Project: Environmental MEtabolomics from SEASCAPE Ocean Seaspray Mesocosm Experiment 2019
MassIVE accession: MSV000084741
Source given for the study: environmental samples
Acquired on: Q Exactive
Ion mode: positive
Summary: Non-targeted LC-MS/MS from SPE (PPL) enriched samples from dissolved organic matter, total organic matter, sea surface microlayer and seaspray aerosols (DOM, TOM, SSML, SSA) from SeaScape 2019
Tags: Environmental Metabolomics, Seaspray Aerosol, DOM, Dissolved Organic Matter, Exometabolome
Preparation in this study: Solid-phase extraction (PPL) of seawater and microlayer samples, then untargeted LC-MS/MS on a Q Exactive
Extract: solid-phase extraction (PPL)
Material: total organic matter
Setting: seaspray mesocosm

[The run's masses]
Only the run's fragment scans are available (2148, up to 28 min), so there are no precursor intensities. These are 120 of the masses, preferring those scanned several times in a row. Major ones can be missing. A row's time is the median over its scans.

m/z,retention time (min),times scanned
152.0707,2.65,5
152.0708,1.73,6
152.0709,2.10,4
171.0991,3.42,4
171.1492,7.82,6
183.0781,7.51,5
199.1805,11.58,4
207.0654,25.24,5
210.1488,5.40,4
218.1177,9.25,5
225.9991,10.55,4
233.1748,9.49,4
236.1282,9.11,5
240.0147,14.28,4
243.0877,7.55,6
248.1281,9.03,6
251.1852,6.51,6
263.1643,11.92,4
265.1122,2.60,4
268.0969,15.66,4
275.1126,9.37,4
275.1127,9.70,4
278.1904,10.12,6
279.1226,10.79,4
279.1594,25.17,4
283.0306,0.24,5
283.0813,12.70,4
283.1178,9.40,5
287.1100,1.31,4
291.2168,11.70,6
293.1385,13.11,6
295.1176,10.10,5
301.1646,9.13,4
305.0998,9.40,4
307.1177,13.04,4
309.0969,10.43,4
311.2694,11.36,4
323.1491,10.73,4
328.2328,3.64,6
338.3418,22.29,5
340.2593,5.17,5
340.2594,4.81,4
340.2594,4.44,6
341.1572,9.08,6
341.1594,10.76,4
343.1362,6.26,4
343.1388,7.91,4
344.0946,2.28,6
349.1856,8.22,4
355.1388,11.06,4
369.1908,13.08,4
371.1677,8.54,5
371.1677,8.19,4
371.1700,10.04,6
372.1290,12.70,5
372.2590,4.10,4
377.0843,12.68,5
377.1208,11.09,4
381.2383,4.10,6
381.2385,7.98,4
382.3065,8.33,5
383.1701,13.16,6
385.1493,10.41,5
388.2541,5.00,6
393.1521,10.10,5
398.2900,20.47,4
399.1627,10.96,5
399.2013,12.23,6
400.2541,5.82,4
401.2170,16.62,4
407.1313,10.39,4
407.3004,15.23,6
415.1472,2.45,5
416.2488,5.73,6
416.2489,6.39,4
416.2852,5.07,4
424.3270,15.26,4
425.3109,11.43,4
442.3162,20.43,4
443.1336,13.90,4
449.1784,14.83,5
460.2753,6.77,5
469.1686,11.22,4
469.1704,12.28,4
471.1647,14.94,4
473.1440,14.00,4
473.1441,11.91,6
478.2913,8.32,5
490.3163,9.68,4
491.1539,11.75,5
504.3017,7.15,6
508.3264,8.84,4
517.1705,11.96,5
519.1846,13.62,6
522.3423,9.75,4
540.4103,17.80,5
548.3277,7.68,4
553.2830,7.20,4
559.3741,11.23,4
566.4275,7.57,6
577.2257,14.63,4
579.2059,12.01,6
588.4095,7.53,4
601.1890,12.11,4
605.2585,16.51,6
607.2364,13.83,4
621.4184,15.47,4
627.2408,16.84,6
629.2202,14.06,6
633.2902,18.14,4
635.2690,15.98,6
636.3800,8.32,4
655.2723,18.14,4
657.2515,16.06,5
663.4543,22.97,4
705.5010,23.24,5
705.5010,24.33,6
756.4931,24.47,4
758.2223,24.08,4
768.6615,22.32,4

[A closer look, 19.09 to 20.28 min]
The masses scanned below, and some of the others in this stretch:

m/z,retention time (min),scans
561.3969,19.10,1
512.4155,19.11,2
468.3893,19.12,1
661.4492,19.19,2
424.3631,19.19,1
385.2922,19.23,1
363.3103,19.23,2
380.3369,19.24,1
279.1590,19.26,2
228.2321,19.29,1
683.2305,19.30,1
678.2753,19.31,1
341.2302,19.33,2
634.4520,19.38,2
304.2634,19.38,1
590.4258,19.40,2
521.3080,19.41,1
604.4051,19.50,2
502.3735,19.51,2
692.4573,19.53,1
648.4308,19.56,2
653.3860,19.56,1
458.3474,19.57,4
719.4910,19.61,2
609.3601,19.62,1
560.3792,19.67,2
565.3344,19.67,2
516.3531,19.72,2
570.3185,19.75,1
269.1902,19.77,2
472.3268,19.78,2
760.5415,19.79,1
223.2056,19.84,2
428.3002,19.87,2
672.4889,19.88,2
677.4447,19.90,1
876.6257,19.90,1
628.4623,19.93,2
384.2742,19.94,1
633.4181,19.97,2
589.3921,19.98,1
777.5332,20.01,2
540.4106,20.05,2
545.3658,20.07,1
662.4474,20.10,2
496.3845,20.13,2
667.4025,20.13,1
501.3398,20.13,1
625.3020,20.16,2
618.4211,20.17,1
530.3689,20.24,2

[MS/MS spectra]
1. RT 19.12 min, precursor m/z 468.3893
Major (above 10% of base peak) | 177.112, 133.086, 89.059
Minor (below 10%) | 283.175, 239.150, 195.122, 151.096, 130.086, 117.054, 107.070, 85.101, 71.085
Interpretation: Likely formula C24H50O7 ([M+NH4]+, ion C24H54NO7+). Confidence 0.83.
Annotated peaks: 283.175 C12H27O7+ (loss of C12H27N); 239.150 C10H23O6+; 107.070 C4H11O3+
Chance of each structure for C24H50O7 [M+NH4]+: Hexaethylene glycol monododecyl ether, CCCCCCCCCCCCOCCOCCOCCOCCOCCOCCO: 38%; CCCCCCCCCCC(C)OCCOCCOCCOCCOCCOCCO (in silico): 5%; none of these: 57%

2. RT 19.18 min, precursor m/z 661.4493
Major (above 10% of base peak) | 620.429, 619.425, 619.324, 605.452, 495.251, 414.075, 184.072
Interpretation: Composition C33H66NaO11+; not identified further. This ion alone may not settle the call.

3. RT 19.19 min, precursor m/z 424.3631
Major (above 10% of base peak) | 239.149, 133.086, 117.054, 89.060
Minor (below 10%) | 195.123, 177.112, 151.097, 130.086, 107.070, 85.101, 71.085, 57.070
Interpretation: Likely Laureth-5, CCCCCCCCCCCCOCCOCCOCCOCCOCCO or a close isomer (C22H46O6, [M+NH4]+). Confidence 0.76. Likely class: Organooxygen compounds.
Annotated peaks: 239.149 C10H23O6+ (loss of C12H27N); 195.123 C8H19O5+; 151.097 C6H15O4+; 117.054 C5H9O3+; 107.070 C4H11O3+; 85.101 C6H13+; 71.085 C5H11+; 57.070 C4H9+
Chance of each structure for C22H46O6 [M+NH4]+: Laureth-5, CCCCCCCCCCCCOCCOCCOCCOCCOCCO: 43%; CCCCCCCCCCC(C)OCCOCCOCCOCCOCCO: 17%; CCCCCCCCCC(CC)OCCOCCOCCOCCOCCO: 9%; CCCCCCCC(CCCC)OCCOCCOCCOCCOCCO: 4%; none of these: 27%

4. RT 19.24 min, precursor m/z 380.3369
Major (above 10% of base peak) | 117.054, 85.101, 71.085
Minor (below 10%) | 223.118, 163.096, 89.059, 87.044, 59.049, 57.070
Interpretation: Best ion formula, uncertain: C20H46NO5+. Confidence 0.66.
Annotated peaks: 163.096 C7H15O4+; 117.054 C5H9O3+; 87.044 C4H7O2+; 85.101 C6H13+; 71.085 C5H11+; 59.049 C3H7O+; 57.070 C4H9+

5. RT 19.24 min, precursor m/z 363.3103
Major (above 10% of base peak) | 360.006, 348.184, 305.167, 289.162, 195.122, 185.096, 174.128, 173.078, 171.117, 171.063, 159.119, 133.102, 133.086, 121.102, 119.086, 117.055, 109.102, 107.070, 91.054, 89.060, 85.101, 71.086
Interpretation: Best ion formula, uncertain: C20H43O5+. Confidence 0.83. Likely class: Organooxygen compounds.
Annotated peaks: 195.122 C8H19O5+ (loss of C12H24); 133.102 C10H13+; 121.102 C9H13+; 119.086 C9H11+; 117.055 C5H9O3+; 109.102 C8H13+; 107.070 C4H11O3+; 91.054 C7H7+; 85.101 C6H13+; 71.086 C5H11+

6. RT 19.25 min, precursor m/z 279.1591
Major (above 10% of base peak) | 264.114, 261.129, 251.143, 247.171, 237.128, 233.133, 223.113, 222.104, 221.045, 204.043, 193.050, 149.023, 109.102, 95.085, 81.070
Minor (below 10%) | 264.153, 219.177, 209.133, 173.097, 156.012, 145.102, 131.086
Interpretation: Composition C16H23O4+; not identified further.

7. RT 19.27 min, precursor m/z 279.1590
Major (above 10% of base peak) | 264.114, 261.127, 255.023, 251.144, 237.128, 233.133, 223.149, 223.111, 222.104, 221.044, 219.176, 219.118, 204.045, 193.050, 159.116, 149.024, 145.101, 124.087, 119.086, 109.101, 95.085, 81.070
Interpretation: Best ion formula, uncertain: C16H23O4+.

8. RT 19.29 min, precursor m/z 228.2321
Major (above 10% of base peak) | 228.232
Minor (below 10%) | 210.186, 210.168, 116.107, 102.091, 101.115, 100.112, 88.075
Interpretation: Likely Tetradecanamide, CCCCCCCCCCCCCC(N)=O or a close isomer (C14H29NO, [M+H]+). Confidence 0.79. Likely class: Fatty Acyls.
Annotated peaks: 228.232 precursor; 116.107 C6H14NO+ (loss of C8H16); 102.091 C5H12NO+ (loss of C9H18); 100.112 C6H14N+ (loss of C8H16O); 88.075 C4H10NO+ (loss of C10H20)

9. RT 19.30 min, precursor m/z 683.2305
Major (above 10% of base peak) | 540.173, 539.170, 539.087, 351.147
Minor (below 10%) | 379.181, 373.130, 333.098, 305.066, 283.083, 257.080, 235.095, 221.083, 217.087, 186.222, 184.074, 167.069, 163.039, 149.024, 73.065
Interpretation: Best ion formula, uncertain: C33H40NaO14+. A better scan would help confirm this. Confidence 0.75.
Annotated peaks: 539.170 C32H27O8+; 257.080 C15H13O4+; 167.069 C7H12NaO3+; 163.039 C9H7O3+; 149.024 C8H5O3+; 73.065 C4H9O+

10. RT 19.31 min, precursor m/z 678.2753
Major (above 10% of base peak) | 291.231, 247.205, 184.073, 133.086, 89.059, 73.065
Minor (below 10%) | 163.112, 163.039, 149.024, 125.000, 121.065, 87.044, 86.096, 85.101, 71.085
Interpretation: Formula candidates: C33H44NO14+, score 0.70. Under C33H44NO14+: peaks explained: 291.231 C19H31O2+, 247.205 C17H27O+, 163.112 C11H15O+, 163.039 C9H7O3+, 149.024 C8H5O3+, 133.086 C6H13O3+, 121.065 C8H9O+, 89.059 C4H9O2+, 87.044 C4H7O2+, 73.065 C4H9O+, 71.085 C5H11+. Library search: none.

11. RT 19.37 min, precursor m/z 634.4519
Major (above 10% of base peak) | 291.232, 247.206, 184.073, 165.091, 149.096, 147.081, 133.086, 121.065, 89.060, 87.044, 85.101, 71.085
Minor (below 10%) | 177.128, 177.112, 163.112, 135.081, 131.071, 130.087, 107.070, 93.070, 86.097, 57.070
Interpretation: The ion is best explained as C33H64NO10+.
Annotated peaks: 291.232 C19H31O2+; 247.206 C17H27O+; 177.128 C12H17O+; 177.112 C8H17O4+; 165.091 C10H13O2+; 163.112 C11H15O+; 149.096 C10H13O+; 147.081 C10H11O+; 135.081 C9H11O+; 133.086 C6H13O3+; 131.071 C6H11O3+; 121.065 C8H9O+; 107.070 C4H11O3+; 93.070 C7H9+; 89.060 C4H9O2+; 87.044 C4H7O2+; 85.101 C6H13+; 71.085 C5H11+; 57.070 C4H9+

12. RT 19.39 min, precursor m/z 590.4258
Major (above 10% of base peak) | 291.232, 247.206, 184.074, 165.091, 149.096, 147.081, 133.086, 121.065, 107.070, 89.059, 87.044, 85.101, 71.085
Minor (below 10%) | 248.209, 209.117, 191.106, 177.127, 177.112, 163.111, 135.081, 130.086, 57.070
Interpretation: [M+NH4]+ of C31H56O9; a weak lead is CCCCCCCCCc1ccc(OCCOCCOCCOCCOCCOCCOCCOCCO)cc1 or something close to it. Confidence 0.52. Likely class: Phenol ethers.
Annotated peaks: 291.232 C19H31O2+; 247.206 C17H27O+; 209.117 C12H17O3+; 177.127 C12H17O+; 165.091 C10H13O2+; 163.111 C11H15O+; 149.096 C10H13O+; 147.081 C10H11O+; 135.081 C9H11O+; 121.065 C8H9O+; 107.070 C4H11O3+; 87.044 C4H7O2+; 85.101 C6H13+; 71.085 C5H11+; 57.070 C4H9+
Chance of each structure for C31H56O9 [M+NH4]+: CCCCCCCCCc1ccc(OCCOCCOCCOCCOCCOCCOCCOCCO)cc1: 30%; CCCCCCC(C)(C)c1ccc(OCCOCCOCCOCCOCCOCCOCCOCCO)cc1: 20%; none of these: 50%

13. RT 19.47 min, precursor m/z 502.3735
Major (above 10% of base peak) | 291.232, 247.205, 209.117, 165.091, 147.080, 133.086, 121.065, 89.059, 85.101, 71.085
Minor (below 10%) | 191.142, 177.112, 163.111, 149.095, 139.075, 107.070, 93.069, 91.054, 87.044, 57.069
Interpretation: [M+NH4]+ of C27H48O7; a weak lead is CCCCCCCCCc1ccc(OCCOCCOCCOCCOCCOCCO)cc1 or something close to it. Confidence 0.52. Likely class: Phenol ethers.
Annotated peaks: 247.205 C17H27O+; 209.117 C12H17O3+; 191.142 C13H19O+; 165.091 C10H13O2+; 149.095 C10H13O+; 147.080 C10H11O+; 139.075 C8H11O2+; 121.065 C8H9O+; 107.070 C4H11O3+; 93.069 C7H9+; 91.054 C7H7+; 87.044 C4H7O2+; 85.101 C6H13+; 71.085 C5H11+; 57.069 C4H9+
Chance of each structure for C27H48O7 [M+NH4]+: CCCCCCCCCc1ccc(OCCOCCOCCOCCOCCOCCO)cc1: 41%; CCCCCCC(C)(C)c1ccc(OCCOCCOCCOCCOCCOCCO)cc1: 15%; CCCCCCCCCc1ccccc1OCCOCCOCCOCCOCCOCCO: 5%; none of these: 39%

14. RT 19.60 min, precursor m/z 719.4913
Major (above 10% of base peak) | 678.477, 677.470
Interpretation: Best ion formula, uncertain: C36H72NaO12+. This ion alone may not settle the call.

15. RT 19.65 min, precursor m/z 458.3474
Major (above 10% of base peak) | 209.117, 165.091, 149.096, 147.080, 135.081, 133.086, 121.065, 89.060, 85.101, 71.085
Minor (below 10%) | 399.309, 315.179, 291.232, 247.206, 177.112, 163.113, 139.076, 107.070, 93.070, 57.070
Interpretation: Likely formula C25H44O6 ([M+NH4]+, ion C25H48NO6+). Confidence 0.96. Likely class: Benzene and substituted derivatives.
Annotated peaks: 399.309 C23H43O5+ (loss of C2H5NO); 247.206 C17H27O+; 209.117 C12H17O3+; 165.091 C10H13O2+; 149.096 C10H13O+; 147.080 C10H11O+; 139.076 C8H11O2+; 135.081 C9H11O+; 121.065 C8H9O+; 93.070 C7H9+; 85.101 C6H13+; 71.085 C5H11+; 57.070 C4H9+
Chance of each structure for C25H44O6 [M+NH4]+: CCCCCCC(C)(C)c1ccc(OCCOCCOCCOCCOCCO)cc1: 28%; CCCCCCCCCc1ccc(OCCOCCOCCOCCOCCO)cc1: 14%; none of these: 58%

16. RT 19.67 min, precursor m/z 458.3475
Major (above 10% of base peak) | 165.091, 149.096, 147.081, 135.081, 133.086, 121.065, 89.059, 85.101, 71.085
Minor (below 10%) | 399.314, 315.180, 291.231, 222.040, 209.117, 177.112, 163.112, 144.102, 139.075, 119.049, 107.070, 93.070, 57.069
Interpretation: [M+NH4]+ of C25H44O6; a weak lead is CCCCCCCCCc1ccc(OCCOCCOCCOCCOCCO)cc1 or something close to it. Confidence 0.51. Likely class: Benzene and substituted derivatives.
Annotated peaks: 315.180 C16H27O6+ (loss of C9H21N); 209.117 C12H17O3+; 165.091 C10H13O2+; 163.112 C11H15O+; 149.096 C10H13O+; 147.081 C10H11O+; 139.075 C8H11O2+; 135.081 C9H11O+; 121.065 C8H9O+; 119.049 C8H7O+; 107.070 C4H11O3+; 93.070 C7H9+; 85.101 C6H13+; 71.085 C5H11+
Chance of each structure for C25H44O6 [M+NH4]+: CCCCCCCCCc1ccc(OCCOCCOCCOCCOCCO)cc1: 17%; CCCCCCC(C)(C)c1ccc(OCCOCCOCCOCCOCCO)cc1: 13%; none of these: 70%

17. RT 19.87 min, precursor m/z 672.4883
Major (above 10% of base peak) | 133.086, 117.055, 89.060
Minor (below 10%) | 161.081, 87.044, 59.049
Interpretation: [M+NH4]+ of C33H66O12; a weak lead is CCCCCCCCCCCCOCCOCCOCCOCCOCCOCCOCCOCCOCCOCC(=O)OC or something close to it. Confidence 0.69. Likely class: Carboxylic acids and derivatives.
Annotated peaks: 161.081 C7H13O4+; 133.086 C6H13O3+; 117.055 C5H9O3+; 89.060 C4H9O2+; 87.044 C4H7O2+; 59.049 C3H7O+

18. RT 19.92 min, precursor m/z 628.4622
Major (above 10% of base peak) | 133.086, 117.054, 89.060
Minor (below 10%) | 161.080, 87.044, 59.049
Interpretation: [M+NH4]+ of C31H62O11; a weak lead is CCCCCCCCCCCCOCCOCCOCCOCCOCCOCCOCCOCCOCC(=O)OC or something close to it. Confidence 0.67. Likely class: Carboxylic acids and derivatives.
Annotated peaks: 161.080 C7H13O4+; 133.086 C6H13O3+; 117.054 C5H9O3+; 89.060 C4H9O2+; 59.049 C3H7O+

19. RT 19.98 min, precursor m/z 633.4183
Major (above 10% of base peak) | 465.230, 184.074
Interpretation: Comes out with scan 18, and together they fit one molecule, C31H62O11, as [M+NH4]+ there and [M+Na]+ here. [M+Na]+ of C31H62O11; a weak lead is CCCCCCCCCCCCOCCOCCOCCOCCOCCOCCOCCOCCOCC(=O)OC or something close to it. This ion alone may not settle the call. Confidence 0.61.
Annotated peaks: 465.230 C19H38NaO11+ (loss of C12H24)

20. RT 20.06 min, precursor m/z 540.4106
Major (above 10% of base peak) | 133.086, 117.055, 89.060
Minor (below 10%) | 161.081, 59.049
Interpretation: Likely CCCCCCCCCCCCOCCOCCOCCOCCOCCOCCOCC(=O)OC or a close isomer (C27H54O9, [M+NH4]+). Confidence 0.76. Likely class: Carboxylic acids and derivatives.
Annotated peaks: 161.081 C7H13O4+; 133.086 C6H13O3+; 117.055 C5H9O3+; 89.060 C4H9O2+; 59.049 C3H7O+

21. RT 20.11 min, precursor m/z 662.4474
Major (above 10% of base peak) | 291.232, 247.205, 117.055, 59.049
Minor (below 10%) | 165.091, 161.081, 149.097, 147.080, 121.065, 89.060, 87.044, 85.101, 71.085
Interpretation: [M+NH4]+ of C34H60O11; a weak lead is CCCCCCCCCc1ccc(OCCOCCOCCOCCOCCOCCOCCOCCOCC(=O)OC)cc1 or something close to it. Confidence 0.53.
Annotated peaks: 291.232 C19H31O2+; 247.205 C17H27O+; 165.091 C10H13O2+; 161.081 C7H13O4+; 147.080 C10H11O+; 121.065 C8H9O+; 117.055 C5H9O3+; 89.060 C4H9O2+; 87.044 C4H7O2+; 85.101 C6H13+; 71.085 C5H11+; 59.049 C3H7O+
Chance of each structure for C34H60O11 [M+NH4]+: CCCCCCCCCc1ccc(OCCOCCOCCOCCOCCOCCOCCOCCOCC(=O)OC)cc1: 40%; CCCCCCCCCc1ccc(OCCOCCOCCOCCOCCOCCOCCOCCOCCC(=O)O)cc1: 5%; CCC(C)(C)CC(C)(C)c1ccc(OCCOCCOCCOCCOCCOCCOCCOCCOCC(=O)OC)cc1 (in silico): 3%; none of these: 52%

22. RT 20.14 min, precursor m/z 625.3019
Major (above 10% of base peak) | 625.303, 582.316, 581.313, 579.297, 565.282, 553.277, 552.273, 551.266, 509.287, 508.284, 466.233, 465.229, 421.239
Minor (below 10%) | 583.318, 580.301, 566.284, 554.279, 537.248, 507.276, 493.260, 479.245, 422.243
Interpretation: Likely formula C36H40N4O6 ([M+H]+, ion C36H41N4O6+). Confidence 0.96. Likely class: Tetrapyrroles and derivatives.
Annotated peaks: 625.303 precursor; 581.313 C35H41N4O4+ (loss of CO2); 579.297 C35H39N4O4+ (loss of CH2O2); 565.282 C34H37N4O4+ (loss of C2H4O2); 552.273 C35H38NO5+ (loss of CH3N3O); 551.266 C33H35N4O4+ (loss of C3H6O2); 537.248 C32H33N4O4+ (loss of C4H8O2); 508.284 C34H38NO3+ (loss of C2H3N3O3); 507.276 C32H35N4O2+ (loss of C4H6O4); 493.260 C31H33N4O2+ (loss of C5H8O4); 479.245 C30H31N4O2+ (loss of C6H10O4); 465.229 C29H29N4O2+ (loss of C7H12O4); 421.239 C28H29N4+
Chance of each structure for C36H40N4O6 [M+H]+: C=Cc1c(C)c2cc3nc(c(CC(=O)OC)c4nc(cc5[nH]c(cc1[nH]2)c(C)c5CC)C(C)=C4C(=O)O)C(CCC(=O)OC)C3C: 22%; none of these: 78%

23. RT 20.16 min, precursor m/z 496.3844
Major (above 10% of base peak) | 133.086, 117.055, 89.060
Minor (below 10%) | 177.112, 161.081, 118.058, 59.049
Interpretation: Likely CCCCCCCCCCCCOCCOCCOCCOCCOCCOCC(=O)OC or a close isomer (C25H50O8, [M+NH4]+). Confidence 0.73. Likely class: Carboxylic acids and derivatives.
Annotated peaks: 161.081 C7H13O4+; 133.086 C6H13O3+; 117.055 C5H9O3+; 89.060 C4H9O2+; 59.049 C3H7O+

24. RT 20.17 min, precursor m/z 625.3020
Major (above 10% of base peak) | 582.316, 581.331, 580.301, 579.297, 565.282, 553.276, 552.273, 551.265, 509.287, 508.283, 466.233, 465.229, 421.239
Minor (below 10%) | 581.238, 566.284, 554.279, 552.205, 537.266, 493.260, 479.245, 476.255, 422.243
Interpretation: Likely formula C36H40N4O6 ([M+H]+, ion C36H41N4O6+). Confidence 0.81.
Annotated peaks: 581.238 C33H33N4O6+ (loss of C3H8); 579.297 C35H39N4O4+ (loss of CH2O2); 565.282 C34H37N4O4+ (loss of C2H4O2); 551.265 C33H35N4O4+ (loss of C3H6O2); 493.260 C31H33N4O2+ (loss of C5H8O4); 479.245 C30H31N4O2+ (loss of C6H10O4); 465.229 C29H29N4O2+ (loss of C7H12O4); 421.239 C28H29N4+
Chance of each structure for C36H40N4O6 [M+H]+: C=CC1=C(C)C2=NC1=CC1=NC(=CC3=C(C)C(=C(O)O)C(=N3)C(CC(=O)OCC)=C3NC(=C2)C(C)C3CCC(=O)O)C(CC)=C1C: 8%; CCC1=C(C)C2=CC3=C(C=CO)C(C)(O)C(=CC4=NC(=CC5=NC(=CC1=N2)C(C)=C5CCC(=O)OC)C(CCC(=O)OC)=C4C)N3: 6%; none of these: 86%

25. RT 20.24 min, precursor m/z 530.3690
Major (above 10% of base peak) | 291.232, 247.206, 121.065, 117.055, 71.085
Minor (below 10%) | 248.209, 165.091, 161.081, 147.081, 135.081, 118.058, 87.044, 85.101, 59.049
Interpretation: [M+NH4]+ of C28H48O8; a weak lead is CCCCCCCCCc1ccc(OCCOCCOCCOCCOCCOCC(=O)OC)cc1 or something close to it. Confidence 0.51.
Annotated peaks: 291.232 C19H31O2+; 247.206 C17H27O+; 165.091 C10H13O2+; 161.081 C7H13O4+; 147.081 C10H11O+; 121.065 C8H9O+; 117.055 C5H9O3+; 87.044 C4H7O2+; 85.101 C6H13+; 71.085 C5H11+; 59.049 C3H7O+
Chance of each structure for C28H48O8 [M+NH4]+: CCCCCCCCCc1ccc(OCCOCCOCCOCCOCCOCC(=O)OC)cc1: 27%; CCCCCCC(C)(C)c1ccc(OCCOCCOCCOCCOCCOCC(=O)OC)cc1 (in silico): 9%; none of these: 64%

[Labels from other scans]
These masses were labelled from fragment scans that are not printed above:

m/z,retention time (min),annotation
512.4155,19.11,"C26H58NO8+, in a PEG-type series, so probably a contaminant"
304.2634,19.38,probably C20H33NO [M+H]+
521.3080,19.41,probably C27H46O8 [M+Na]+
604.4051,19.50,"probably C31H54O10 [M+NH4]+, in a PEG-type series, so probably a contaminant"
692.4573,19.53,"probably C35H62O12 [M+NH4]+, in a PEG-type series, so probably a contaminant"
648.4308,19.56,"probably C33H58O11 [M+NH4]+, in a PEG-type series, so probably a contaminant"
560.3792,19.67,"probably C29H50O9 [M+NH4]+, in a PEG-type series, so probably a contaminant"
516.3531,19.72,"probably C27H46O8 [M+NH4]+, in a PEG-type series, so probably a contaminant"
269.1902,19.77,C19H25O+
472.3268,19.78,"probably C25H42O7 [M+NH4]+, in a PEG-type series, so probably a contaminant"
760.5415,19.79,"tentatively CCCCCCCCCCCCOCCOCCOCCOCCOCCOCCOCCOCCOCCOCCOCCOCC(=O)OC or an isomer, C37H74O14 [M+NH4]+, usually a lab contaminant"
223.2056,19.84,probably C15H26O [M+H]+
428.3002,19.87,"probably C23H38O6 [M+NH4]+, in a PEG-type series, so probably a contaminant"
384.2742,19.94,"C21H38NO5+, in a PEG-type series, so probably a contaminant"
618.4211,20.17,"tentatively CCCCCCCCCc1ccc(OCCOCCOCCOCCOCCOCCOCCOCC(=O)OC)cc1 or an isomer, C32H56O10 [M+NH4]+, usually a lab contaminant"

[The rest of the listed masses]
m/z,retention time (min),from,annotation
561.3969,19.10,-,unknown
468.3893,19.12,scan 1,"probably C24H50O7 [M+NH4]+, in a PEG-type series, so probably a contaminant"
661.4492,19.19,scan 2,probably C33H66NaO11+
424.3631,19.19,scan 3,"likely Laureth-5 or an isomer, C22H46O6 [M+NH4]+, usually a lab contaminant"
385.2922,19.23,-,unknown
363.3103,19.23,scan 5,tentatively C20H43O5+
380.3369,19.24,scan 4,"tentatively C20H46NO5+, in a PEG-type series, so probably a contaminant"
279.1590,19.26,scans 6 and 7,probably C16H23O4+
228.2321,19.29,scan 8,"likely Tetradecanamide or an isomer, C14H29NO [M+H]+, usually a lab contaminant"
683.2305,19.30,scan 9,tentatively C33H40NaO14+
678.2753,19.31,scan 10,unknown
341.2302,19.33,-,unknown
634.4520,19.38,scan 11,C33H64NO10+
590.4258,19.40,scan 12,"tentatively CCCCCCCCCc1ccc(OCCOCCOCCOCCOCCOCCOCCOCCO)cc1 or an isomer, C31H56O9 [M+NH4]+, usually a lab contaminant"
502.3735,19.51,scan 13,"tentatively CCCCCCCCCc1ccc(OCCOCCOCCOCCOCCOCCO)cc1 or an isomer, C27H48O7 [M+NH4]+, usually a lab contaminant"
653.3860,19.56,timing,"probably [M+Na]+ of the molecule that gives 648.4308 (C33H58O11), in a PEG-type series, so probably a contaminant"
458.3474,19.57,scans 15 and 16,"tentatively CCCCCCCCCc1ccc(OCCOCCOCCOCCOCCO)cc1 or an isomer, C25H44O6 [M+NH4]+, usually a lab contaminant"
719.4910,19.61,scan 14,tentatively C36H72NaO12+
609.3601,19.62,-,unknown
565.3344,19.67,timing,"probably [M+Na]+ of the molecule that gives 560.3792 (C29H50O9), in a PEG-type series, so probably a contaminant"
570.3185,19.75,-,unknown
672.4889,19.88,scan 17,"tentatively CCCCCCCCCCCCOCCOCCOCCOCCOCCOCCOCCOCCOCCOCC(=O)OC or an isomer, C33H66O12 [M+NH4]+, usually a lab contaminant"
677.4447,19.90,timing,"probably [M+Na]+ of the molecule that gives 672.4889 (C33H66O12), usually a lab contaminant"
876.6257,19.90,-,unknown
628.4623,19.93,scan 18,"tentatively CCCCCCCCCCCCOCCOCCOCCOCCOCCOCCOCCOCCOCC(=O)OC or an isomer, C31H62O11 [M+NH4]+, usually a lab contaminant"
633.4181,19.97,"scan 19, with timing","probably [M+Na]+ of the molecule that gives 628.4623 (C31H62O11), usually a lab contaminant"
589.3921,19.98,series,"likely an ethoxylated polymer, in a series with steps of C2H4O"
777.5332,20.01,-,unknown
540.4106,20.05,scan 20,"likely CCCCCCCCCCCCOCCOCCOCCOCCOCCOCCOCC(=O)OC or an isomer, C27H54O9 [M+NH4]+, usually a lab contaminant"
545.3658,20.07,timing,"probably [M+Na]+ of the molecule that gives 540.4106 (likely CCCCCCCCCCCCOCCOCCOCCOCCOCCOCCOCC(=O)OC or an isomer), usually a lab contaminant"
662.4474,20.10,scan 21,"tentatively CCCCCCCCCc1ccc(OCCOCCOCCOCCOCCOCCOCCOCCOCC(=O)OC)cc1 or an isomer, C34H60O11 [M+NH4]+, usually a lab contaminant"
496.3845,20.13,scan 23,"likely CCCCCCCCCCCCOCCOCCOCCOCCOCCOCC(=O)OC or an isomer, C25H50O8 [M+NH4]+, usually a lab contaminant"
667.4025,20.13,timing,"probably [M+Na]+ of the molecule that gives 662.4474 (C34H60O11), usually a lab contaminant"
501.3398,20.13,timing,"probably [M+Na]+ of the molecule that gives 496.3845 (likely CCCCCCCCCCCCOCCOCCOCCOCCOCCOCC(=O)OC or an isomer), usually a lab contaminant"
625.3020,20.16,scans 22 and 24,probably C36H40N4O6 [M+H]+
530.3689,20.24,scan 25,"tentatively CCCCCCCCCc1ccc(OCCOCCOCCOCCOCCOCC(=O)OC)cc1 or an isomer, C28H48O8 [M+NH4]+, usually a lab contaminant"

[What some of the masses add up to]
- At 19.56 min, 2 masses probably come from one molecule, C33H58O11, in a PEG-type series, so probably a contaminant: 648.4308 [M+NH4]+ and 653.3860 [M+Na]+.
- At 19.67 min, 2 masses probably come from one molecule, C29H50O9, in a PEG-type series, so probably a contaminant: 560.3792 [M+NH4]+ and 565.3344 [M+Na]+.
- At 19.88 min, 2 masses probably come from one molecule, tentatively CCCCCCCCCCCCOCCOCCOCCOCCOCCOCCOCCOCCOCCOCC(=O)OC or an isomer (C33H66O12), usually a lab contaminant: 672.4889 [M+NH4]+ and 677.4447 [M+Na]+.
- At 19.93 min, 2 masses probably come from one molecule, tentatively CCCCCCCCCCCCOCCOCCOCCOCCOCCOCCOCCOCCOCC(=O)OC or an isomer (C31H62O11), usually a lab contaminant: 628.4623 [M+NH4]+ and 633.4181 [M+Na]+.
- At 20.05 min, 2 masses probably come from one molecule, likely CCCCCCCCCCCCOCCOCCOCCOCCOCCOCCOCC(=O)OC or an isomer (C27H54O9), usually a lab contaminant: 540.4106 [M+NH4]+ and 545.3658 [M+Na]+.
- At 20.10 min, 2 masses probably come from one molecule, tentatively CCCCCCCCCc1ccc(OCCOCCOCCOCCOCCOCCOCCOCCOCC(=O)OC)cc1 or an isomer (C34H60O11), usually a lab contaminant: 662.4474 [M+NH4]+ and 667.4025 [M+Na]+.
- At 20.13 min, 2 masses probably come from one molecule, likely CCCCCCCCCCCCOCCOCCOCCOCCOCCOCC(=O)OC or an isomer (C25H50O8), usually a lab contaminant: 496.3845 [M+NH4]+ and 501.3398 [M+Na]+.